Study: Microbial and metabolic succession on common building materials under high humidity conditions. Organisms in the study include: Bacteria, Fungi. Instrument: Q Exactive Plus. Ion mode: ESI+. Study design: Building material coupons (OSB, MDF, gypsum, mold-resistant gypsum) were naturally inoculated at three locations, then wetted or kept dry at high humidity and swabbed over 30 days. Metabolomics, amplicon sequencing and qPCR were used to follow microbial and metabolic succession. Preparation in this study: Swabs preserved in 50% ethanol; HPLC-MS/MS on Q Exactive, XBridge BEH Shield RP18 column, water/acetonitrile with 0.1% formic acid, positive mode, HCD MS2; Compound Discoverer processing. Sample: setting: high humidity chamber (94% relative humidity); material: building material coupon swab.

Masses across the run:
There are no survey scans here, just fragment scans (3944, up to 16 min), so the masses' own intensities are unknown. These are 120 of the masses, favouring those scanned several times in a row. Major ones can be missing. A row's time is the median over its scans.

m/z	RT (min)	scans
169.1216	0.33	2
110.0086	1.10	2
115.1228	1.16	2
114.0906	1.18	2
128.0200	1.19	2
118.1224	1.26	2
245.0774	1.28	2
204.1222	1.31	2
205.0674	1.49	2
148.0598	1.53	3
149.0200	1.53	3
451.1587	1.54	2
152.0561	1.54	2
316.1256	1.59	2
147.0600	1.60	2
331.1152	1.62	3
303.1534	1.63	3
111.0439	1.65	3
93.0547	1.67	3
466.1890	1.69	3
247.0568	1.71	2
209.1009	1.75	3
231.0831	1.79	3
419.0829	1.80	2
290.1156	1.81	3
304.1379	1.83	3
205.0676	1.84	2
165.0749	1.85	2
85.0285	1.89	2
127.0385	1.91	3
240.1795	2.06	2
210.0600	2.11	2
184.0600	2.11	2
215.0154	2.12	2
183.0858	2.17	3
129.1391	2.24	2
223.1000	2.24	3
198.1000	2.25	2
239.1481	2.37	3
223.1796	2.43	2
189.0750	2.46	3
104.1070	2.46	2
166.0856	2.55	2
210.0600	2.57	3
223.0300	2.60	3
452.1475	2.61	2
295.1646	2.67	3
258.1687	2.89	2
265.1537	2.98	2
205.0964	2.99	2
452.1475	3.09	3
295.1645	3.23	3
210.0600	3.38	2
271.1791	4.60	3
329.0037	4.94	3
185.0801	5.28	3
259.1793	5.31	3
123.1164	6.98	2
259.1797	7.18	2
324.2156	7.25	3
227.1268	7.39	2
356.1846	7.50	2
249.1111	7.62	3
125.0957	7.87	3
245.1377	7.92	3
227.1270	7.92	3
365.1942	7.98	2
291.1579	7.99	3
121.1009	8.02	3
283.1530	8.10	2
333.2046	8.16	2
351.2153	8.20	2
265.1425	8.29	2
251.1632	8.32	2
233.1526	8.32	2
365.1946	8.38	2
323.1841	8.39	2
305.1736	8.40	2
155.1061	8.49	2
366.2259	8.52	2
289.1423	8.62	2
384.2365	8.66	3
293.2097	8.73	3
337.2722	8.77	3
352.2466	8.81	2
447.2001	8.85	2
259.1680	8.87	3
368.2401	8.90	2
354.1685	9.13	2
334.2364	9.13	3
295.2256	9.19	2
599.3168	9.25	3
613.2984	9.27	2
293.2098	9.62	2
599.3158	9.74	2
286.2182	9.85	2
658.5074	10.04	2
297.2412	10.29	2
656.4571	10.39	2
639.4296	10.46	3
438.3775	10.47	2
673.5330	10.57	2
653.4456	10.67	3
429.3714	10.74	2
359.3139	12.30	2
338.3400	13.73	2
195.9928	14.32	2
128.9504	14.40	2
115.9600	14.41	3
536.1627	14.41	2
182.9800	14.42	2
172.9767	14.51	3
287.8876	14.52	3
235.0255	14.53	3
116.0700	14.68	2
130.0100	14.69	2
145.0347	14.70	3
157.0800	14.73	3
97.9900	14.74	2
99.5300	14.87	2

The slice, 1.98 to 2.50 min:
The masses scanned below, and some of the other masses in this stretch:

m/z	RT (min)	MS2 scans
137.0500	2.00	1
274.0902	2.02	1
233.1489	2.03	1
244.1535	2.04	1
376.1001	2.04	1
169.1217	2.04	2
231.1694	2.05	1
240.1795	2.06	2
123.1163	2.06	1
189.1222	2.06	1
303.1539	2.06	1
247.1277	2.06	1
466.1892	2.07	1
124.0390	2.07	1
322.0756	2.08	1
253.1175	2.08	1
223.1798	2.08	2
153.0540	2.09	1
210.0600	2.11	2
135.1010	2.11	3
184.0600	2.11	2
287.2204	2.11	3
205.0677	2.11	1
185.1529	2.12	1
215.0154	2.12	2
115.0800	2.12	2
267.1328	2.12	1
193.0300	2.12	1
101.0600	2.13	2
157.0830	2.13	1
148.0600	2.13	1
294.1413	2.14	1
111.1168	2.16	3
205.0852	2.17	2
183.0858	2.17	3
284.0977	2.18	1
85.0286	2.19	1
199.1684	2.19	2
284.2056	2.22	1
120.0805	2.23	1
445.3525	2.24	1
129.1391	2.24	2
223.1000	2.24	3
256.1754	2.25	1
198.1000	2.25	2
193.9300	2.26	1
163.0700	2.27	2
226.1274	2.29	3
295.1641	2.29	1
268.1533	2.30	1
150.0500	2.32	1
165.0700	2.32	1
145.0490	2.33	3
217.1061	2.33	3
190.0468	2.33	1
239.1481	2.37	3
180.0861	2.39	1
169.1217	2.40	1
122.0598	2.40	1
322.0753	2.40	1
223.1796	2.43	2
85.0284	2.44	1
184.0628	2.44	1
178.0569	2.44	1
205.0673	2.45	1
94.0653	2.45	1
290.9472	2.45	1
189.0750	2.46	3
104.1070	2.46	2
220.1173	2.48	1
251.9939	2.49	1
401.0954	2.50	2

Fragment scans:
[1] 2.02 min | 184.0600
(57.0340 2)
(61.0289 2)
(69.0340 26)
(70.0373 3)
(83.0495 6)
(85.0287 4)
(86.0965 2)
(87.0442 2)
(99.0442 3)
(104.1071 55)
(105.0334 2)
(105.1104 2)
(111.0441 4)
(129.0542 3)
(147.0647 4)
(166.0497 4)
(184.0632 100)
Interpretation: Small ions: 111.0441 C6H7O2+, 99.0442 C5H7O2+, 85.0287 C4H5O2+, 83.0495 C5H7O+, 69.0340 C4H5O+. No formula scored well. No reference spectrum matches.

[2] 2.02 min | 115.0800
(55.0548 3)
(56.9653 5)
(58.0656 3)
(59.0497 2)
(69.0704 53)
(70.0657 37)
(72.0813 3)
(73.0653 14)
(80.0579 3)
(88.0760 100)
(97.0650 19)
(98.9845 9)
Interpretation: No formula scored well. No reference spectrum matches.

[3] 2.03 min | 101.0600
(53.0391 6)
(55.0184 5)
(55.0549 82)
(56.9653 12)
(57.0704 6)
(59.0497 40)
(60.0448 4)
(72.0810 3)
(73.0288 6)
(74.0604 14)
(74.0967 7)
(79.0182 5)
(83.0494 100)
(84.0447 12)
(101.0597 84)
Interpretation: Ion C5H9O2+, likely [M+H]+ of C5H8O2; structure open. (p = 0.99).
Peak assignments:
- m/z 53.0391 C4H5+ (CH4O2 lost)
- m/z 55.0184 C3H3O+ (C2H6O lost)
- m/z 55.0549 C4H7+ (CH2O2 lost)
- m/z 57.0704 C4H9+ (CO2 lost)
- m/z 59.0497 C3H7O+ (C2H2O lost)
- m/z 73.0288 C3H5O2+ (C2H4 lost)
- m/z 83.0494 C5H7O+ (H2O lost)
- m/z 101.0597 C5H9O2+ (precursor)
Possible structures for C5H8O2 [M+H]+ (probability):
- Acetylacetone, CC(=O)CC(C)=O, p=35%
- 4-Oxopentanal, CC(=O)CCC=O, p=10%
- Glutaraldehyde, O=CCCCC=O, p=9%
- none of these, p=46%

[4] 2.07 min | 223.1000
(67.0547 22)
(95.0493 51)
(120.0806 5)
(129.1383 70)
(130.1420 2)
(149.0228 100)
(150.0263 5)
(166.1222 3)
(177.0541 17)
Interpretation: Small ions: 67.0547 C5H7+. No formula scored well. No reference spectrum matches.

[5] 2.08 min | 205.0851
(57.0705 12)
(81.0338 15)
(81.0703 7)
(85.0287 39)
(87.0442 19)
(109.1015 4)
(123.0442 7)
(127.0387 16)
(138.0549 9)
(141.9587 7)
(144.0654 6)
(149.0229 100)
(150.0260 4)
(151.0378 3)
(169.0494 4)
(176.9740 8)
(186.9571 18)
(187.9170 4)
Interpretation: Ion formula C12H13O3+; adduct and structure open. (p = 0.98).
Peak assignments:
- m/z 57.0705 C4H9+
- m/z 81.0338 C5H5O+
- m/z 81.0703 C6H9+
- m/z 85.0287 C4H5O2+
- m/z 87.0442 C4H7O2+
- m/z 123.0442 C7H7O2+ (C5H6O lost)
- m/z 127.0387 C6H7O3+ (C6H6 lost)
- m/z 149.0229 C8H5O3+ (C4H8 lost)
Possible structures (probability):
- Monobutyl phthalate, CCCCOC(=O)c1ccccc1C(=O)O as [M+H-H2O]+, p=24%
- 7-methoxy-2-prop-2-enyl-1-benzofuran-3-one, C=CCC1Oc2c(OC)cccc2C1=O as [M+H]+, p=7%
- none of these, p=69%

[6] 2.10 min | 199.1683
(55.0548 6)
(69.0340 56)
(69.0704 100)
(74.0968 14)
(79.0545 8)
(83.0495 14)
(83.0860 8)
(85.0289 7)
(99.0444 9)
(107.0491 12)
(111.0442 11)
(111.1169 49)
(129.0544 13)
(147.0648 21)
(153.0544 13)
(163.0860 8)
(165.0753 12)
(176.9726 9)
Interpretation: Ion formula C12H23O2+; adduct and structure open. (p = 0.91).
Peak assignments:
- m/z 55.0548 C4H7+
- m/z 69.0340 C4H5O+
- m/z 69.0704 C5H9+
- m/z 79.0545 C6H7+
- m/z 83.0495 C5H7O+
- m/z 83.0860 C6H11+
- m/z 85.0289 C4H5O2+
- m/z 99.0444 C5H7O2+
- m/z 111.1169 C8H15+ (C4H8O2 lost)

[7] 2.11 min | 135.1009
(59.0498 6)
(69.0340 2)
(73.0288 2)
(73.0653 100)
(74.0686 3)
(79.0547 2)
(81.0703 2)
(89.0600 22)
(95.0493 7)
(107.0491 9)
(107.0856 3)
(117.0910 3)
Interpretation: Ion formula C6H15O3+; adduct and structure open. (p = 1.00). Class: Organooxygen compounds.
Peak assignments:
- m/z 59.0498 C3H7O+ (C3H8O2 lost)
- m/z 73.0653 C4H9O+ (C2H6O2 lost)
- m/z 89.0600 C4H9O2+ (C2H6O lost)

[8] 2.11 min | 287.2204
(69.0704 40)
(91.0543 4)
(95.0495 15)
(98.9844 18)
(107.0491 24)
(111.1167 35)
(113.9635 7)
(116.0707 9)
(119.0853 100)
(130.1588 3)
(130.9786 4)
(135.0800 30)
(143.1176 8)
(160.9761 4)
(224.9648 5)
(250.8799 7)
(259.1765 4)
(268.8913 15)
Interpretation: Likely 2,2,4-Trimethyl-1,3-pentadienol diisobutyrate, CC(C)C(=O)OCC(C)(C)C(OC(=O)C(C)C)C(C)C (C16H30O4, [M+H]+). (p = 0.79).
Peak assignments:
- m/z 69.0704 C5H9+
- m/z 95.0495 C6H7O+
- m/z 107.0491 C7H7O+
- m/z 111.1167 C8H15+
- m/z 119.0853 C9H11+
- m/z 135.0800 C9H11O+
Possible structures for C16H30O4 [M+H]+ (probability):
- 2,2,4-Trimethyl-1,3-pentadienol diisobutyrate, CC(C)C(=O)OCC(C)(C)C(OC(=O)C(C)C)C(C)C, p=79%
- none of these, p=21%

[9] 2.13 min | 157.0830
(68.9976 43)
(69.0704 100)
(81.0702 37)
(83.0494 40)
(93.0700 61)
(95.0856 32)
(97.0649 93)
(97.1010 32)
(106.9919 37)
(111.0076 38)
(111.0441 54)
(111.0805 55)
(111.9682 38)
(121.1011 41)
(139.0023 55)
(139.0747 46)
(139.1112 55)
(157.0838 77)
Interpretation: Ion formula probably C6H14NaO3+. A better scan would help confirm this.

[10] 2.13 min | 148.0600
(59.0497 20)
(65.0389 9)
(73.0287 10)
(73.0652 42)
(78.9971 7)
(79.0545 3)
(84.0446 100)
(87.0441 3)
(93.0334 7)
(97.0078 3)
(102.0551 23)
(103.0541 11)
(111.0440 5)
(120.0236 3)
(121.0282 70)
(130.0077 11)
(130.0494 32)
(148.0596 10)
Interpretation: [M+H]+ of C5H9NO4: glutamic acid, NC(CCC(=O)O)C(=O)O. (p = 0.90).
Peak assignments:
- m/z 59.0497 C3H7O+ (C2H3NO3 lost)
- m/z 73.0287 C3H5O2+ (C2H5NO2 lost)
- m/z 73.0652 C4H9O+ (CHNO3 lost)
- m/z 84.0446 C4H6NO+ (CH2O2 + H2O lost)
- m/z 102.0551 C4H8NO2+ (CH2O2 lost)
- m/z 130.0494 C5H8NO3+ (H2O lost)
- m/z 148.0596 C5H10NO4+ (precursor)
Possible structures for C5H9NO4 [M+H]+ (probability):
- glutamic acid, NC(CCC(=O)O)C(=O)O, p=90%
- none of these, p=10%

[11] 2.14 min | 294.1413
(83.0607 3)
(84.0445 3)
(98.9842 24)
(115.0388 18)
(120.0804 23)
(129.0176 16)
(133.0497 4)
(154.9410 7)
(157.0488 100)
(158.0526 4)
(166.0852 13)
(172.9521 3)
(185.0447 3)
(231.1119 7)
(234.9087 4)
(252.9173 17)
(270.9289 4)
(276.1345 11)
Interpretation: Small ions: 120.0804 C8H10N+, 115.0388 C5H7O3+. Candidate ion formulas, none certain: C12H21N3NaO4+ 0.15. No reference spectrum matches.

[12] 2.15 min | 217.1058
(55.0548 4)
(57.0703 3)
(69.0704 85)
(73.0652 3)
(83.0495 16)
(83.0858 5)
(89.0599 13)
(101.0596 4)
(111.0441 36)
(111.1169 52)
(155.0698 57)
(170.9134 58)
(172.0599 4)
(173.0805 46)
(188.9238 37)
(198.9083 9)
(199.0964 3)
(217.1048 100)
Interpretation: Small ions: 111.1169 C8H15+, 111.0441 C6H7O2+, 101.0596 C5H9O2+, 89.0599 C4H9O2+, 83.0858 C6H11+, 83.0495 C5H7O+, 69.0704 C5H9+. No formula scored well. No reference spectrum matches.

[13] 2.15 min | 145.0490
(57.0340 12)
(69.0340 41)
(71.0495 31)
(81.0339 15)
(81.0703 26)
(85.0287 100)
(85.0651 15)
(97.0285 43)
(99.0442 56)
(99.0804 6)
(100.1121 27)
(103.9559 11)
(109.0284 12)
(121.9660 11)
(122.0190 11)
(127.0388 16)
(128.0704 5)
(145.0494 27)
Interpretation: Ion formula C6H9O4+; adduct and structure open. Possibly formed in the source. (p = 1.00).
Peak assignments:
- m/z 57.0340 C3H5O+ (C3H4O3 lost)
- m/z 69.0340 C4H5O+ (C2H4O3 lost)
- m/z 71.0495 C4H7O+ (C2H2O3 lost)
- m/z 81.0339 C5H5O+ (CH2O2 + H2O lost)
- m/z 85.0287 C4H5O2+ (C2H4O2 lost)
- m/z 97.0285 C5H5O2+ (CH4O2 lost)
- m/z 99.0442 C5H7O2+ (CH2O2 lost)
- m/z 109.0284 C6H5O2+ (2 H2O lost)
- m/z 127.0388 C6H7O3+ (H2O lost)
- m/z 145.0494 C6H9O4+ (precursor)

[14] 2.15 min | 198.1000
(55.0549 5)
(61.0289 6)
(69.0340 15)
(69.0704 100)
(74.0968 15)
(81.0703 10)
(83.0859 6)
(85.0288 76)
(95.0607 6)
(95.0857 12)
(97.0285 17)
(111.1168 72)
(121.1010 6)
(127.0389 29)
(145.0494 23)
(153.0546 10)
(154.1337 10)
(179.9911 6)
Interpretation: Small ions: 153.0546 C8H9O3+, 127.0389 C6H7O3+, 121.1010 C9H13+, 95.0857 C7H11+, 95.0607 C5H7N2+, 81.0703 C6H9+, 74.0968 C4H12N+, 69.0704 C5H9+, 61.0289 C2H5O2+, 55.0549 C4H7+. No formula scored well. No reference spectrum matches.

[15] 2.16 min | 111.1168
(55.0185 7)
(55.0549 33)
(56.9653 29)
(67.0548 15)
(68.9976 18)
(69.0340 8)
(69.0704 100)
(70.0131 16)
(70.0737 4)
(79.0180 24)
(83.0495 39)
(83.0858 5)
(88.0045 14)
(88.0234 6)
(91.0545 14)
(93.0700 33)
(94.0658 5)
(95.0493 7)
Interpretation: Ion formula probably C8H15+.

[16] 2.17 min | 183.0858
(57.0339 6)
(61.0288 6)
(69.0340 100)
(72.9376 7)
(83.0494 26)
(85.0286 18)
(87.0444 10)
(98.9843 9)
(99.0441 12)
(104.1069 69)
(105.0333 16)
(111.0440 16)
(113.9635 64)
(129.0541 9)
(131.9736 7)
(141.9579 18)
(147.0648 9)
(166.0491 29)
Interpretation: Tentatively Mannitol, OCC(O)C(O)C(O)C(O)CO or a related isomer (C6H14O6, [M+H]+). Much of the strong signal is not assigned to this ion.

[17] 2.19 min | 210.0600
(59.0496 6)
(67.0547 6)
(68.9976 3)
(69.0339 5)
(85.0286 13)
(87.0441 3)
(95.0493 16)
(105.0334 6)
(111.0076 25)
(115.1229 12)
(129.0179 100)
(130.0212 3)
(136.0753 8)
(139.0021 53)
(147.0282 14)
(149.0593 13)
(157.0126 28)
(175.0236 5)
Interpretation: Likely Citric acid, O=C(O)CC(O)(CC(=O)O)C(=O)O (C6H8O7, [M+NH4]+). (p = 0.81). Class: Carboxylic acids and derivatives.
Peak assignments:
- m/z 59.0496 C3H7O+
- m/z 67.0547 C5H7+
- m/z 69.0339 C4H5O+
- m/z 85.0286 C4H5O2+
- m/z 111.0076 C5H3O3+
- m/z 129.0179 C5H5O4+
- m/z 147.0282 C5H7O5+ (CH5NO2 lost)
- m/z 157.0126 C6H5O5+ (2 H2O + NH3 lost)
- m/z 175.0236 C6H7O6+ (H2O + NH3 lost)
Possible structures for C6H8O7 [M+NH4]+ (probability):
- Citric acid, O=C(O)CC(O)(CC(=O)O)C(=O)O, p=81%
- none of these, p=19%

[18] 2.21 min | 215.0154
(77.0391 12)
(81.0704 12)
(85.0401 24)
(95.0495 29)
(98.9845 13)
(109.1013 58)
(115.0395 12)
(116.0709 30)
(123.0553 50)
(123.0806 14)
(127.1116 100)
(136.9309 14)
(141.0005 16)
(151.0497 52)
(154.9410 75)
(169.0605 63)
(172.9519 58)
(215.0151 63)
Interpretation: Elutes with scan 17, and together they fit one molecule, C6H8O7, as [M+NH4]+ there and [M+Na]+ here. So this ion is probably C6H8NaO7+.

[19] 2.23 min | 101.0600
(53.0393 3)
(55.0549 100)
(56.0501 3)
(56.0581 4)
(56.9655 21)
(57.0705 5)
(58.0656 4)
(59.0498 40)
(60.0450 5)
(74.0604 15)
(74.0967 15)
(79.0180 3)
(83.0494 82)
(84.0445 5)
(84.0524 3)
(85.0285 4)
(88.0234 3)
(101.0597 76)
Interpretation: Ion C5H9O2+, likely [M+H]+ of C5H8O2; structure open. (p = 0.99).
Peak assignments:
- m/z 55.0549 C4H7+ (CH2O2 lost)
- m/z 57.0705 C4H9+ (CO2 lost)
- m/z 59.0498 C3H7O+ (C2H2O lost)
- m/z 83.0494 C5H7O+ (H2O lost)
- m/z 101.0597 C5H9O2+ (precursor)
Possible structures for C5H8O2 [M+H]+ (probability):
- Acetylacetone, CC(=O)CC(C)=O, p=35%
- 4-Oxopentanal, CC(=O)CCC=O, p=10%
- Glutaraldehyde, O=CCCCC=O, p=9%
- none of these, p=46%

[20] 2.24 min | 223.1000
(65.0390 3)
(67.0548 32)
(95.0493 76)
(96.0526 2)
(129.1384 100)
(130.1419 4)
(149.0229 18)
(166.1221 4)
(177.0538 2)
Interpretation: Small ions: 67.0548 C5H7+. No formula scored well. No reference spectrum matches.

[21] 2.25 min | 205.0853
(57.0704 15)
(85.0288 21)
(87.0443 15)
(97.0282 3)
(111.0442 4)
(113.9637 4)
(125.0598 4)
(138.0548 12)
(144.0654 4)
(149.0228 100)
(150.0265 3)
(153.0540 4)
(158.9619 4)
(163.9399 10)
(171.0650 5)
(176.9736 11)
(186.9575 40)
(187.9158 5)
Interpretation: Ion formula C12H13O3+; adduct and structure open. (p = 0.98).
Peak assignments:
- m/z 57.0704 C4H9+
- m/z 85.0288 C4H5O2+
- m/z 87.0443 C4H7O2+
- m/z 125.0598 C7H9O2+ (C5H4O lost)
- m/z 149.0228 C8H5O3+ (C4H8 lost)
- m/z 153.0540 C8H9O3+ (C4H4 lost)
Possible structures for C12H14O4 [M+H-H2O]+ (probability):
- Diethyl phthalate, CCOC(=O)c1ccccc1C(=O)OCC, p=12%
- Monobutyl phthalate, CCCCOC(=O)c1ccccc1C(=O)O, p=9%
- none of these, p=79%

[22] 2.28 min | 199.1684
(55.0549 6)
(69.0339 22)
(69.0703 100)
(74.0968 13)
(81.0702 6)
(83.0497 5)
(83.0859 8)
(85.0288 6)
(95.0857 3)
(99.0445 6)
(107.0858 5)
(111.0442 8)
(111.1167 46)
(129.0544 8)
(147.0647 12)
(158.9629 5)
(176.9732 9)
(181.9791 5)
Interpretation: Ion C12H23O2+, likely [M+H]+ of C12H22O2; structure open. (p = 0.86).
Peak assignments:
- m/z 55.0549 C4H7+
- m/z 69.0339 C4H5O+
- m/z 69.0703 C5H9+
- m/z 81.0702 C6H9+
- m/z 83.0497 C5H7O+
- m/z 83.0859 C6H11+
- m/z 85.0288 C4H5O2+
- m/z 99.0445 C5H7O2+
- m/z 107.0858 C8H11+
- m/z 111.1167 C8H15+ (C4H8O2 lost)

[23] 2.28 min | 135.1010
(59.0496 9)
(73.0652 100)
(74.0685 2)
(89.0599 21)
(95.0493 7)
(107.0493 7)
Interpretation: Ion formula C6H15O3+; adduct and structure open. (p = 1.00). Class: Organooxygen compounds.
Peak assignments:
- m/z 59.0496 C3H7O+ (C3H8O2 lost)
- m/z 73.0652 C4H9O+ (C2H6O2 lost)
- m/z 89.0599 C4H9O2+ (C2H6O lost)

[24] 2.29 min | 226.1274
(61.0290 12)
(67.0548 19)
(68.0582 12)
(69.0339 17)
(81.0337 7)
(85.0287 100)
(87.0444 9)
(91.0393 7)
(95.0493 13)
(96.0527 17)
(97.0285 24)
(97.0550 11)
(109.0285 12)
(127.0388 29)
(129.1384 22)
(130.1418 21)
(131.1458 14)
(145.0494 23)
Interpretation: Ion C8H20NO6+, likely [M+NH4]+ of C8H16O6; structure open. (p = 0.93). Class: Organooxygen compounds.
Peak assignments:
- m/z 61.0290 C2H5O2+
- m/z 67.0548 C5H7+
- m/z 69.0339 C4H5O+
- m/z 81.0337 C5H5O+
- m/z 85.0287 C4H5O2+
- m/z 87.0444 C4H7O2+
- m/z 91.0393 C3H7O3+
- m/z 95.0493 C6H7O+
- m/z 97.0285 C5H5O2+
- m/z 109.0285 C6H5O2+
- m/z 127.0388 C6H7O3+
- m/z 145.0494 C6H9O4+
Possible structures for C8H16O6 [M+NH4]+ (probability):
- Eleutheroside C, CCOC1OC(CO)C(O)C(O)C1O, p=27%
- none of these, p=73%

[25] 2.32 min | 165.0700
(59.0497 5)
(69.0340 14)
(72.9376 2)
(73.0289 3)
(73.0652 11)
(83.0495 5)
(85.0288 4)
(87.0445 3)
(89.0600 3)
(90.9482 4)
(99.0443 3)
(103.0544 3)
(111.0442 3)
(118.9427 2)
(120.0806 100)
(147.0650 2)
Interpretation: Small ions: 73.0652 C4H9O+, 59.0497 C3H7O+. No formula scored well. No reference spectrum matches.

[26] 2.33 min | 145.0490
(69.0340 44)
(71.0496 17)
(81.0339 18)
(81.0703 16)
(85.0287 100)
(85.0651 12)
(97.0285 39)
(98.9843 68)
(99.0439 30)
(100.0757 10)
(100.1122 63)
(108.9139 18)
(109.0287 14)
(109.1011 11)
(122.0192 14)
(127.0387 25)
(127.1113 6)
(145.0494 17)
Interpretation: Ion formula C6H9O4+; adduct and structure open. Possibly formed in the source. (p = 0.99).
Peak assignments:
- m/z 69.0340 C4H5O+ (C2H4O3 lost)
- m/z 71.0496 C4H7O+ (C2H2O3 lost)
- m/z 81.0339 C5H5O+ (CH2O2 + H2O lost)
- m/z 85.0287 C4H5O2+ (C2H4O2 lost)
- m/z 97.0285 C5H5O2+ (CH4O2 lost)
- m/z 99.0439 C5H7O2+ (CH2O2 lost)
- m/z 109.0287 C6H5O2+ (2 H2O lost)
- m/z 127.0387 C6H7O3+ (H2O lost)
- m/z 145.0494 C6H9O4+ (precursor)

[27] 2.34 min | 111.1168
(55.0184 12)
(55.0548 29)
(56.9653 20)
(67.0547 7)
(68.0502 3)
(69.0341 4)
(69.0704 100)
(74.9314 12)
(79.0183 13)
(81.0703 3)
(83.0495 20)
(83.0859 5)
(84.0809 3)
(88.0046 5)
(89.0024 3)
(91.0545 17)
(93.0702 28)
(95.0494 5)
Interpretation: Ion formula C8H15+; adduct and structure open. (p = 1.00).
Peak assignments:
- m/z 55.0548 C4H7+ (C4H8 lost)
- m/z 67.0547 C5H7+ (C3H8 lost)
- m/z 69.0704 C5H9+ (C3H6 lost)
- m/z 83.0859 C6H11+ (C2H4 lost)

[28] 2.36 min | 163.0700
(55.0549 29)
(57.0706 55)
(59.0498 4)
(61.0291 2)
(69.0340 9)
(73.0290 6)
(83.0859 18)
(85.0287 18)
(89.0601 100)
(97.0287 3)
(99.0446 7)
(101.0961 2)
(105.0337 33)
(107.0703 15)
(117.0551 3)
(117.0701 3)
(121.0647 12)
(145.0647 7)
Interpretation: Small ions: 107.0703 C4H11O3+, 89.0601 C4H9O2+, 85.0287 C4H5O2+, 73.0290 C3H5O2+. No formula scored well. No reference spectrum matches.

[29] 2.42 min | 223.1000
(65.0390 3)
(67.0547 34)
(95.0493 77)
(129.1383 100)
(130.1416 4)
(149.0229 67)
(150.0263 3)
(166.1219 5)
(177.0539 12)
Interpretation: Small ions: 67.0547 C5H7+. No formula scored well. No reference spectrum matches.

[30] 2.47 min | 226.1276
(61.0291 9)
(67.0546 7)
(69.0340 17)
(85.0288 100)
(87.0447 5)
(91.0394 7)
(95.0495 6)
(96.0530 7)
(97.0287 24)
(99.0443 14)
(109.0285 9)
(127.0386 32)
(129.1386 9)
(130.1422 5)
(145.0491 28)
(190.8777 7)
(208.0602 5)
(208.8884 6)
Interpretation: Tentatively Eleutheroside C, CCOC1OC(CO)C(O)C(O)C1O or a related isomer (C8H16O6, [M+NH4]+). (p = 0.60). Class: Organooxygen compounds.
Peak assignments:
- m/z 61.0291 C2H5O2+
- m/z 67.0546 C5H7+
- m/z 69.0340 C4H5O+
- m/z 85.0288 C4H5O2+
- m/z 87.0447 C4H7O2+
- m/z 91.0394 C3H7O3+
- m/z 95.0495 C6H7O+
- m/z 97.0287 C5H5O2+
- m/z 99.0443 C5H7O2+
- m/z 109.0285 C6H5O2+
- m/z 127.0386 C6H7O3+
- m/z 145.0491 C6H9O4+

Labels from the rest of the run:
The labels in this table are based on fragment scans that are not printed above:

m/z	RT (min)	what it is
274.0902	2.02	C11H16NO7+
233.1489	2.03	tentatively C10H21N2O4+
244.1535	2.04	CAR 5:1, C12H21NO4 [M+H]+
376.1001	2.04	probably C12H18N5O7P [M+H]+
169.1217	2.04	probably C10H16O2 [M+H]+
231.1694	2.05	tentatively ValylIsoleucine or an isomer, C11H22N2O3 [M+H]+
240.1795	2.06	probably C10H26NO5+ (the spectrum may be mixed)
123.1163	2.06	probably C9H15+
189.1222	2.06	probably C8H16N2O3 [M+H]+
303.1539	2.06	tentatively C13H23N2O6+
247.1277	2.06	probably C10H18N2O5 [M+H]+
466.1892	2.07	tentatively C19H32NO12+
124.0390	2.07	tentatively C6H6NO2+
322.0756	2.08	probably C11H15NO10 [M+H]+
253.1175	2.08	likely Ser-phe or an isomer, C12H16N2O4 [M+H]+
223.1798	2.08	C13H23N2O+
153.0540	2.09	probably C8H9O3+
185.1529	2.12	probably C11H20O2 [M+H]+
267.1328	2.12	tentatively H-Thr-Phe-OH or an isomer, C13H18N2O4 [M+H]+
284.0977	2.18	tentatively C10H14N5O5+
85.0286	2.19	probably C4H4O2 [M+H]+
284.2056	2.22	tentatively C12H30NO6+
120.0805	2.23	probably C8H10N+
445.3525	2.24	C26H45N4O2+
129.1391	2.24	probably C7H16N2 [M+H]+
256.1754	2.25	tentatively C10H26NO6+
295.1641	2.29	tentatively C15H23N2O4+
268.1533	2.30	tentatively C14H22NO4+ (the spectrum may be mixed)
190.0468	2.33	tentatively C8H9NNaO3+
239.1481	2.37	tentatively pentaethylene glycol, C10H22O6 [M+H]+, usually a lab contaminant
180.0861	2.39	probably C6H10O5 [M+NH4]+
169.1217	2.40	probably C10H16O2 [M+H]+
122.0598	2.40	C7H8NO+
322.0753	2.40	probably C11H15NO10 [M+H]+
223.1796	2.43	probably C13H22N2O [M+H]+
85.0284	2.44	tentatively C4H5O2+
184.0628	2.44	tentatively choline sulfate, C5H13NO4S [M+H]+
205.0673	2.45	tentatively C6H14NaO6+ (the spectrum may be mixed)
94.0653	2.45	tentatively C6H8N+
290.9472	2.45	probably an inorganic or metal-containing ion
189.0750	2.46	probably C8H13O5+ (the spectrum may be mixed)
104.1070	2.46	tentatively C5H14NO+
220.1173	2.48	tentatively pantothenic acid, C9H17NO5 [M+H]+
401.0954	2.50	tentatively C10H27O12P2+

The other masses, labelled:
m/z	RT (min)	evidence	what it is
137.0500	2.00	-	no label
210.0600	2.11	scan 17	likely Citric acid, C6H8O7 [M+NH4]+
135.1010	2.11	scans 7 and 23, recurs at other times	C6H15O3+ (perhaps background, or a peak's tail)
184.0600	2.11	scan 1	no label
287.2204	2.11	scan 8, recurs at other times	likely 2,2,4-Trimethyl-1,3-pentadienol diisobutyrate, C16H30O4 [M+H]+, usually a lab contaminant (perhaps background, or a peak's tail)
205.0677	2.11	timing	probably [M+Na]+ of the molecule that gives 183.0858 (tentatively Mannitol or an isomer)
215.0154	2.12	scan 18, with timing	probably [M+Na]+ of the molecule that gives 210.0600 (likely Citric acid)
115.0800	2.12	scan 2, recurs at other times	no label (perhaps background, or a peak's tail)
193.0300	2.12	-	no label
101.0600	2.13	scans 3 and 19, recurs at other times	probably C5H8O2 [M+H]+ (perhaps background, or a peak's tail)
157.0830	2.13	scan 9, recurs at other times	tentatively C6H14NaO3+ (perhaps background, or a peak's tail)
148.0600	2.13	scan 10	glutamic acid, C5H9NO4 [M+H]+
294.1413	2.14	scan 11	no label
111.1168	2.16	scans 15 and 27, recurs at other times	tentatively C8H15+ (perhaps background, or a peak's tail)
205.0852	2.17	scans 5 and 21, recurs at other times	C12H13O3+ (perhaps background, or a peak's tail)
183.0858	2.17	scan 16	tentatively Mannitol or an isomer, C6H14O6 [M+H]+ (the spectrum may be mixed)
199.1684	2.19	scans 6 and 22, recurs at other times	probably C12H22O2 [M+H]+ (perhaps background, or a peak's tail)
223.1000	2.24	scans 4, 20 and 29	no label
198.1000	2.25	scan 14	no label
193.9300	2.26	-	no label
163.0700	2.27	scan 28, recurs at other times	no label (perhaps background, or a peak's tail)
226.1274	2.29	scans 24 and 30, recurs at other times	tentatively Eleutheroside C or an isomer, C8H16O6 [M+NH4]+ (perhaps background, or a peak's tail)
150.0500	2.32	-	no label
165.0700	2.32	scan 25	no label
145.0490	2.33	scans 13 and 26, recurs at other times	C6H9O4+ (perhaps background, or a peak's tail)
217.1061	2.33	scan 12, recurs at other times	no label (perhaps background, or a peak's tail)
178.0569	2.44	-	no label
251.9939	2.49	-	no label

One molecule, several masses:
- At 2.11 min, 2 masses probably come from one molecule, likely Citric acid (C6H8O7): 210.0600 [M+NH4]+ and 215.0154 [M+Na]+.
- At 2.17 min, 2 masses probably come from one molecule, tentatively Mannitol or an isomer (C6H14O6): 183.0858 [M+H]+ and 205.0677 [M+Na]+.